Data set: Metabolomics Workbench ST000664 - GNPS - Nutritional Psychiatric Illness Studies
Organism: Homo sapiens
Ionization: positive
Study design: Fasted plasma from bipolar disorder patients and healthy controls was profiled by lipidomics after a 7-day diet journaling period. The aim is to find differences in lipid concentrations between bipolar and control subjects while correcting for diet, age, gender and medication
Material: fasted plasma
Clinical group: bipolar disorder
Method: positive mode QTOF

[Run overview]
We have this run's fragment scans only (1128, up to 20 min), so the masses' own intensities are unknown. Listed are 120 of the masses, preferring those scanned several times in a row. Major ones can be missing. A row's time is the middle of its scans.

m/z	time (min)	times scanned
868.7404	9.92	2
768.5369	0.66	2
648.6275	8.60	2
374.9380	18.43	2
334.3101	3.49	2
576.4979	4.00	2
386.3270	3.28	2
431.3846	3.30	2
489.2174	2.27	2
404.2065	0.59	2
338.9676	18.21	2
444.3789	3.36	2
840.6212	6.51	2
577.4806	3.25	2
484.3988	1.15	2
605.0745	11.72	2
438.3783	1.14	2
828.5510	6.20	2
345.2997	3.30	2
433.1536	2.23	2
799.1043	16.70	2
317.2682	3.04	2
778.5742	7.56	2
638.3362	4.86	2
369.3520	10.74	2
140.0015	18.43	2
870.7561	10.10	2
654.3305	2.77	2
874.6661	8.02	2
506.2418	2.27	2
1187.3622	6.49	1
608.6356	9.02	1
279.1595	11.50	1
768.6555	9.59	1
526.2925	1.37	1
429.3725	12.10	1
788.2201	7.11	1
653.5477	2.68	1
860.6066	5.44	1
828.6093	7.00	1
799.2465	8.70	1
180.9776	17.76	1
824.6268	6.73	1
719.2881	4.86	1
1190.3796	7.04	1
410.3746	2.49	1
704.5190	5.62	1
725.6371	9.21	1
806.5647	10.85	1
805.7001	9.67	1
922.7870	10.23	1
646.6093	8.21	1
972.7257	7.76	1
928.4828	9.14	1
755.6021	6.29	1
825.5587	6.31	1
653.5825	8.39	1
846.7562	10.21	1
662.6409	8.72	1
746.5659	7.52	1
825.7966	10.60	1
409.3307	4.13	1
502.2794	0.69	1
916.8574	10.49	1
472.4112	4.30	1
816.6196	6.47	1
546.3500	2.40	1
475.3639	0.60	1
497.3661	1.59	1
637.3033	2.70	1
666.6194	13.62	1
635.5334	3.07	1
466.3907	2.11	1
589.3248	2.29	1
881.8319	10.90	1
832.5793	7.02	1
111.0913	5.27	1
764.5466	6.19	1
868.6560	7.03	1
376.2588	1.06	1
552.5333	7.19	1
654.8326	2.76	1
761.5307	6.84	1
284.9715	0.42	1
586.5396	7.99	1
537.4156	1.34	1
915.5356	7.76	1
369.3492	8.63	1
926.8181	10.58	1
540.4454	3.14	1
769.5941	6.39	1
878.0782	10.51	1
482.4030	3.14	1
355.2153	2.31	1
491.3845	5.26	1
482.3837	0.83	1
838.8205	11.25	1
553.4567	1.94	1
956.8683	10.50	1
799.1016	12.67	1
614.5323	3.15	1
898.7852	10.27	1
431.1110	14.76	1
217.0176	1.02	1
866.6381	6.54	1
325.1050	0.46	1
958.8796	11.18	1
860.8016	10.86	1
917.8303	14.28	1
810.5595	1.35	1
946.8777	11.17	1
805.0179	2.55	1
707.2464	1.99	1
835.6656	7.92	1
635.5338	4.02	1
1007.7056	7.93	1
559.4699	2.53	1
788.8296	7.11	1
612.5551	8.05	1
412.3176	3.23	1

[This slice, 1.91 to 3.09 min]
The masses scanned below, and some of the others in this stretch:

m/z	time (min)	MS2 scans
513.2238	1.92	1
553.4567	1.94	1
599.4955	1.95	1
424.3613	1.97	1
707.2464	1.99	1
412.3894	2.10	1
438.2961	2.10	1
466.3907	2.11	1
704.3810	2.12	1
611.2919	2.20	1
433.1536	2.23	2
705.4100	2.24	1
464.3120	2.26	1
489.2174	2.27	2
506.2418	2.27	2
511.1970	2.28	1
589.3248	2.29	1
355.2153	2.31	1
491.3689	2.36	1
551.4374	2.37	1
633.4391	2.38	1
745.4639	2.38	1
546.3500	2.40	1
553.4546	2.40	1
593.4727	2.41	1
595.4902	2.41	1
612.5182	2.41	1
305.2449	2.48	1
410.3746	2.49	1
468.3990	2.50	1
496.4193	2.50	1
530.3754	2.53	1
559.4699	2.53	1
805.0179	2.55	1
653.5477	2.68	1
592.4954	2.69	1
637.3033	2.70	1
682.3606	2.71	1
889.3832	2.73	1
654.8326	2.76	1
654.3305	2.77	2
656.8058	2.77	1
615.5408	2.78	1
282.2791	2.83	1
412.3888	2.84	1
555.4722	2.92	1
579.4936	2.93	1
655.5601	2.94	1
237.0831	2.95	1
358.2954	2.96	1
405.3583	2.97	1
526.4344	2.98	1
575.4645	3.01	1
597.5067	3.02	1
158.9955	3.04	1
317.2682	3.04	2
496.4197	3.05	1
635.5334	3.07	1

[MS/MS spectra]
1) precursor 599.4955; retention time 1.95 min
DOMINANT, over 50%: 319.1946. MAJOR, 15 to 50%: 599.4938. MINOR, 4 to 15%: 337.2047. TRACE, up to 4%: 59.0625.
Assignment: Tentative composition C34H67N2O6+. Another ion of the same compound would help confirm this.

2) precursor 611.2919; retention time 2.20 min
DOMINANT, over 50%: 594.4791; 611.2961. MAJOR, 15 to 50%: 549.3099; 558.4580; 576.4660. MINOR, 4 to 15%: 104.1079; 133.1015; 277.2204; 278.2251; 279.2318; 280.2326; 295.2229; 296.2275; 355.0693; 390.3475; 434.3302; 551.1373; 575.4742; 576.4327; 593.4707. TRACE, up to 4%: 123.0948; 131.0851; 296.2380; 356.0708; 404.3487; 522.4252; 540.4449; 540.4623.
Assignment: By mass alone: 133.1015 C10H13+, 104.1079 C5H14NO+.

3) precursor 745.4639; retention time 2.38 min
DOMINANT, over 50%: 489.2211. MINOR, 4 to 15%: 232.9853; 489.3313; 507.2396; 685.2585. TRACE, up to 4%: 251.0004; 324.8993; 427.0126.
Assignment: Tentative formulas, best first: C44H66NaO8+ 0.09.

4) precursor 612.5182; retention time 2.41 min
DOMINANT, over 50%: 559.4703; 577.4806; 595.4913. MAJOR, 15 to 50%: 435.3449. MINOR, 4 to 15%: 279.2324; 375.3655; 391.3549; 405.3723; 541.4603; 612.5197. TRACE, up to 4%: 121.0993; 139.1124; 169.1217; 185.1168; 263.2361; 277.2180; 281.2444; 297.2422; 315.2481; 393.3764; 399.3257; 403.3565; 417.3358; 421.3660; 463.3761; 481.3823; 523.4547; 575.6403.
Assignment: Ion C36H70NO6+, likely [M+NH4]+ of C36H66O6; structure open. Confidence 0.86.
Assigned peaks: 279.2324 C18H31O2+; 375.3655 C26H47O+; 391.3549 C26H47O2+; 405.3723 C27H49O2+; 541.4603 C36H61O3+; 559.4703 C36H63O4+ (loss of 2 H2O + NH3); 577.4806 C36H65O5+ (loss of H2O + NH3); 595.4913 C36H67O6+ (loss of NH3); 612.5197 C36H70NO6+ precursor

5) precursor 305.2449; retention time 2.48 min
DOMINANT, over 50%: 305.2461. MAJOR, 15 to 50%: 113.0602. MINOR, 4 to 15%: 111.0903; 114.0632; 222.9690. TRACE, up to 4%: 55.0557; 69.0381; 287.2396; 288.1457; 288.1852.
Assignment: Composition C18H34NaO2+; not identified further. Another ion of the same compound would help confirm this. Confidence 0.90.
Assigned peaks: 55.0557 C4H7+; 113.0602 C6H9O2+; 305.2461 C18H34NaO2+ precursor

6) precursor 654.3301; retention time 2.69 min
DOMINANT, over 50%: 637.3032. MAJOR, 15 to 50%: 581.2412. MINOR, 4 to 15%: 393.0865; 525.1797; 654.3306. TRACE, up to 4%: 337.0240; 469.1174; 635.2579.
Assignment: [M+NH4]+ of C33H50O8P2; best candidate, uncertain: CC(C)(C)c1ccc(OP2(=O)OCC3(CO2)COP(=O)(Oc2ccc(C(C)(C)C)cc2C(C)(C)C)OC3)c(C(C)(C)C)c1. Confidence 0.63.
Chance of each structure for C33H50O8P2 [M+NH4]+: CC(C)(C)c1ccc(OP2(=O)OCC3(CO2)COP(=O)(Oc2ccc(C(C)(C)C)cc2C(C)(C)C)OC3)c(C(C)(C)C)c1, p=0.63; none of these, p=0.37
Assigned peaks: 393.0865 C15H23O8P2+; 525.1797 C25H35O8P2+; 581.2412 C29H43O8P2+ (loss of C4H11N); 637.3032 C33H51O8P2+ (loss of NH3); 654.3306 C33H54NO8P2+ precursor

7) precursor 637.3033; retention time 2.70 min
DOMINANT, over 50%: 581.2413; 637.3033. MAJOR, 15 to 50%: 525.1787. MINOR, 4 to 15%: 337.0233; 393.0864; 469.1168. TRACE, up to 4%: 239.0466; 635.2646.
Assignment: Appears at about the same time as scan 6, and together they fit one molecule, C33H50O8P2, as [M+NH4]+ there and [M+H]+ here. The ion is then C33H51O8P2+.
Assigned peaks: 393.0864 C15H23O8P2+; 469.1168 C21H27O8P2+; 525.1787 C25H35O8P2+; 581.2413 C29H43O8P2+ (loss of C4H8); 637.3033 C33H51O8P2+ precursor

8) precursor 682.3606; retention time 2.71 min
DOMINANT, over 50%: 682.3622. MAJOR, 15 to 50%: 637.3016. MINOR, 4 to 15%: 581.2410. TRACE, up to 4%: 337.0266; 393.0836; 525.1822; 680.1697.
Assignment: Mass differences fit C2H7N to 637.3016. Tentative formulas, best first: C35H56NO10S+ 0.13.

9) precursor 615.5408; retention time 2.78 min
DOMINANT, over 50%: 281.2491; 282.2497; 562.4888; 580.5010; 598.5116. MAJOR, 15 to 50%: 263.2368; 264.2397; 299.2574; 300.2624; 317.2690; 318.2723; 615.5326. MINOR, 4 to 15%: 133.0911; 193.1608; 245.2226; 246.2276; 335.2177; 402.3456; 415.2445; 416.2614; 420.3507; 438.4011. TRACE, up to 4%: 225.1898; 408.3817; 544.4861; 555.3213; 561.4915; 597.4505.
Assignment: Tentative composition C36H72NO6+. What was isolated is the M+1 isotope of that ion.

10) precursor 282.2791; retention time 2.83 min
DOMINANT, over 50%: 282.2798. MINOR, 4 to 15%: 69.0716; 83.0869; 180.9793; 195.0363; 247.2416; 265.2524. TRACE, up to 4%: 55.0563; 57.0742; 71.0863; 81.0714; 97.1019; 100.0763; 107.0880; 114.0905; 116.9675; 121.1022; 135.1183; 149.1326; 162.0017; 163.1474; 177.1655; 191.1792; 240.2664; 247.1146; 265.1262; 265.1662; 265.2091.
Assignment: Composition C18H36NO+; not identified further. This scan alone may not settle the call.

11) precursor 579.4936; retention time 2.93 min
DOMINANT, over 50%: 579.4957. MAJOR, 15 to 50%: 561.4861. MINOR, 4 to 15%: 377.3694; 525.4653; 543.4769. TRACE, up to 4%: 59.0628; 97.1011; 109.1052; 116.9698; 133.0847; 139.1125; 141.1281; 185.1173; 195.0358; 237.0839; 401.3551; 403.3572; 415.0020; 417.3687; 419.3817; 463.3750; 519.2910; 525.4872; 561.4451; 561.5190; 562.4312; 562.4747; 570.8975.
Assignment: Tentative composition C36H67O5+. This scan alone may not settle the call. Confidence 0.71.
Assigned peaks: 139.1125 C9H15O+; 141.1281 C9H17O+; 185.1173 C10H17O3+; 403.3572 C27H47O2+; 525.4653 C36H61O2+ (loss of 3 H2O); 543.4769 C36H63O3+ (loss of 2 H2O); 561.4861 C36H65O4+ (loss of H2O); 579.4957 C36H67O5+ precursor

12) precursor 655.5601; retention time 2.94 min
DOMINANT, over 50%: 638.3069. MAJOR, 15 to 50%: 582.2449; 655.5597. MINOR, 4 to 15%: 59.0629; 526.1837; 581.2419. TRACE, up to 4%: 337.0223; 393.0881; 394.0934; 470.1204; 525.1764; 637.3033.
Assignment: Tentative composition C38H75N2O6+. Another ion of the same compound would help confirm this. Much of the strong signal is not assigned to this ion.

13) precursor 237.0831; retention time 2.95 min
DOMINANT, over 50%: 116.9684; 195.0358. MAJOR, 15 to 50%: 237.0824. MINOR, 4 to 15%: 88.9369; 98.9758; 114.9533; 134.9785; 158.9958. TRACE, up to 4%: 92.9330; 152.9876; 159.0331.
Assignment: Reads as inorganic or metal-containing ion. Confidence 0.93.

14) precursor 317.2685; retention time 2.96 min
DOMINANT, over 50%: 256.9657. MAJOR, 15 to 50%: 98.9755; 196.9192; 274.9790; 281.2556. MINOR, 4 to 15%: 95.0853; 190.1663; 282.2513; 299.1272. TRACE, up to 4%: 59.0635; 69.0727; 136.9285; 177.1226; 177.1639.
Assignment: Ion C18H37O4+, likely [M+H]+ of C18H36O4; structure open. Much of the strong signal is not assigned to this ion.

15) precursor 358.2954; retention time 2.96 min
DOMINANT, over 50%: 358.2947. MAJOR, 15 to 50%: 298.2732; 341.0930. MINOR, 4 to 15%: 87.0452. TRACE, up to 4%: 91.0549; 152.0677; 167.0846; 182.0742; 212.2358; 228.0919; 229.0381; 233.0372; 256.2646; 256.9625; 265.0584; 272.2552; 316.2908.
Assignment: Tentative composition C20H40NO4+. Confidence 0.51.
Assigned peaks: 87.0452 C4H7O2+; 212.2358 C14H30N+; 256.2646 C16H34NO+; 298.2732 C18H36NO2+ (loss of C2H4O2); 358.2947 C20H40NO4+ precursor

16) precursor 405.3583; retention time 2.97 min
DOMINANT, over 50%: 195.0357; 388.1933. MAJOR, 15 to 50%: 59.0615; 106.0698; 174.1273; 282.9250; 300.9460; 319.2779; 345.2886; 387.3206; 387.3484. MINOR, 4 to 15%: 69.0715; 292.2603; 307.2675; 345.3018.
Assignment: Tentative composition C23H49O5+. Another ion of the same compound would help confirm this.

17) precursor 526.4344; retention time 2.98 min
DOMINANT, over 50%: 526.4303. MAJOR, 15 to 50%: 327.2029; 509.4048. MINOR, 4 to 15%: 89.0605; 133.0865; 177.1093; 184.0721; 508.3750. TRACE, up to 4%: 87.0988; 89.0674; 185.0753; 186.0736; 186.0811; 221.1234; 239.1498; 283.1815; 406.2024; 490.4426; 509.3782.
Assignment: Ion C27H60NO8+, likely [M+NH4]+ of C27H56O8; structure open. Confidence 0.88. Class: Organooxygen compounds.
Assigned peaks: 239.1498 C10H23O6+; 327.2029 C14H31O8+; 509.4048 C27H57O8+ (loss of NH3); 526.4303 C27H60NO8+ precursor

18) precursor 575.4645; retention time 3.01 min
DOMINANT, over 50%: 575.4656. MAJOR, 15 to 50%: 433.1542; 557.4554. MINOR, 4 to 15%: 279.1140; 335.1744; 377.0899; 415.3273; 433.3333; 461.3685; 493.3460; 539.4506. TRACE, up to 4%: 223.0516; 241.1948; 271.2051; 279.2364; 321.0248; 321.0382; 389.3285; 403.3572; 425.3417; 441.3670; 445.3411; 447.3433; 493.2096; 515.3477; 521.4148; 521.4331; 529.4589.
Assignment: Tentative composition C36H63O5+. This scan alone may not settle the call. Confidence 0.80.
Assigned peaks: 389.3285 C22H45O5+; 433.3333 C27H45O4+; 521.4331 C36H57O2+ (loss of 3 H2O); 539.4506 C36H59O3+ (loss of 2 H2O); 557.4554 C36H61O4+ (loss of H2O); 575.4656 C36H63O5+ precursor

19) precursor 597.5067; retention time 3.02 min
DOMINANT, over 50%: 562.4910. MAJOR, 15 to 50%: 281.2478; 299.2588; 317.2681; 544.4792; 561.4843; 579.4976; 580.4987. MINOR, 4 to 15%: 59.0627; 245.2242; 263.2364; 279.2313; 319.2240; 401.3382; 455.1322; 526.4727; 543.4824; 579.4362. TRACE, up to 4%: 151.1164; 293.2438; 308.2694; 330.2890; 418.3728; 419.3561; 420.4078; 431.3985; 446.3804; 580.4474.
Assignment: Tentative composition C36H69O6+. Confidence 0.64.
Assigned peaks: 263.2364 C18H31O+; 279.2313 C18H31O2+; 281.2478 C18H33O2+; 299.2588 C18H35O3+; 317.2681 C18H37O4+; 543.4824 C36H63O3+ (loss of 3 H2O); 561.4843 C36H65O4+ (loss of 2 H2O); 579.4976 C36H67O5+ (loss of H2O)

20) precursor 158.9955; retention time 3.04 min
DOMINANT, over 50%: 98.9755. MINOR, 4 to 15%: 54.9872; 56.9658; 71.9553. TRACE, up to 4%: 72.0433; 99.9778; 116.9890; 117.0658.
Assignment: Reads as inorganic or metal-containing ion. Confidence 0.80.

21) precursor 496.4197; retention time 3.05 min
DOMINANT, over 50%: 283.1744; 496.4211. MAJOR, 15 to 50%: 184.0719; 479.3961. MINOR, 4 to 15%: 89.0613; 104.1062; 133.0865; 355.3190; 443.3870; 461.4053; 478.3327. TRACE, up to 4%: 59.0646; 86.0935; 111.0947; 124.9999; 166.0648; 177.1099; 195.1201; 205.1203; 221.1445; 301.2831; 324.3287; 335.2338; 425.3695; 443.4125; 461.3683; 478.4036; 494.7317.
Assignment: Mass differences fit NH3 to 479.3961. By mass alone: 104.1062 C5H14NO+.

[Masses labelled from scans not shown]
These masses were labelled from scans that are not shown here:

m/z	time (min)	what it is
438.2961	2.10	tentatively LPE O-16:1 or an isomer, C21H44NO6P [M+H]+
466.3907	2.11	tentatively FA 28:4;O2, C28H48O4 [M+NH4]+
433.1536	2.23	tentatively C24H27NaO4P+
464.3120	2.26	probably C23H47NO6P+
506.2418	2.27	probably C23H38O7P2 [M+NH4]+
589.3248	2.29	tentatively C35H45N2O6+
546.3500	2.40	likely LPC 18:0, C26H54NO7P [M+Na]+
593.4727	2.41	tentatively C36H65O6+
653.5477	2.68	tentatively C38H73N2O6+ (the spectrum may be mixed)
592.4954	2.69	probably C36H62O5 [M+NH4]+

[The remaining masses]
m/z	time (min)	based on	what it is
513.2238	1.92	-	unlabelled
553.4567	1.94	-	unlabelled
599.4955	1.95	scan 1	tentatively C34H67N2O6+
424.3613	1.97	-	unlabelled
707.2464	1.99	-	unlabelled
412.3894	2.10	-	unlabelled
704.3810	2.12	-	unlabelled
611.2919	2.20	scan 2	unlabelled
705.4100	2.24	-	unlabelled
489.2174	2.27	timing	probably [M+H]+ of the molecule that gives 506.2418 (C23H38O7P2)
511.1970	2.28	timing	probably [M+Na]+ of the molecule that gives 506.2418 (C23H38O7P2)
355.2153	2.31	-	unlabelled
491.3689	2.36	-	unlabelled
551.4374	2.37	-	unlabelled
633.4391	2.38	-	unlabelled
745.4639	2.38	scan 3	unlabelled
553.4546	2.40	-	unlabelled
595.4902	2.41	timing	probably [M+H]+ of the molecule that gives 612.5182 (C36H66O6)
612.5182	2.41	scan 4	probably C36H66O6 [M+NH4]+
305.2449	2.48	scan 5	probably C18H34NaO2+
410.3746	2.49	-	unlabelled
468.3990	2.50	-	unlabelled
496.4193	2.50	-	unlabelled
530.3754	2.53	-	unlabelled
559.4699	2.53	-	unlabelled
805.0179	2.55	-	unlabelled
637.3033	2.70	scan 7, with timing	probably [M+H]+ of the molecule that gives 654.3305 (C33H50O8P2), usually a lab contaminant
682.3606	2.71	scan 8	unlabelled
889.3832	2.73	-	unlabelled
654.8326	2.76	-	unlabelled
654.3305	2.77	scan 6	tentatively CC(C)(C)c1ccc(OP2(=O)OCC3(CO2)COP(=O)(Oc2ccc(C(C)(C)C)cc2C(C)(C)C)OC3)c(C(C)(C)C)c1, C33H50O8P2 [M+NH4]+, usually a lab contaminant
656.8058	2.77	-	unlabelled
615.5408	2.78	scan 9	perhaps an isotope peak of C36H72NO6+
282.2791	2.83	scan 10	probably C18H36NO+
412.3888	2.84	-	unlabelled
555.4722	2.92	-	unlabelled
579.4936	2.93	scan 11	tentatively C36H67O5+
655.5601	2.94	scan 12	tentatively C38H75N2O6+ (the spectrum may be mixed)
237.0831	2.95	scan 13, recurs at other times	probably an inorganic or metal-containing ion (perhaps background, or a peak's tail)
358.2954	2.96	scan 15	tentatively C20H40NO4+
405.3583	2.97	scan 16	tentatively C23H49O5+
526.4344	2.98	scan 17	probably C27H56O8 [M+NH4]+
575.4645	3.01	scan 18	tentatively C36H63O5+
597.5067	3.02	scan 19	tentatively C36H69O6+
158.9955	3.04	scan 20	probably an inorganic or metal-containing ion
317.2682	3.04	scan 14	probably C18H36O4 [M+H]+ (the spectrum may be mixed)
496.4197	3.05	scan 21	unlabelled
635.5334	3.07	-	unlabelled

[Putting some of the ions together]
- At 2.27 min, 3 masses probably come from one molecule, C23H38O7P2: 506.2418 [M+NH4]+, 489.2174 [M+H]+ and 511.1970 [M+Na]+.
- At 2.41 min, 2 masses probably come from one molecule, C36H66O6: 612.5182 [M+NH4]+ and 595.4902 [M+H]+.
- At 2.77 min, 2 masses probably come from one molecule, tentatively CC(C)(C)c1ccc(OP2(=O)OCC3(CO2)COP(=O)(Oc2ccc(C(C)(C)C)cc2C(C)(C)C)OC3)c(C(C)(C)C)c1 (C33H50O8P2), usually a lab contaminant: 654.3305 [M+NH4]+ and 637.3033 [M+H]+.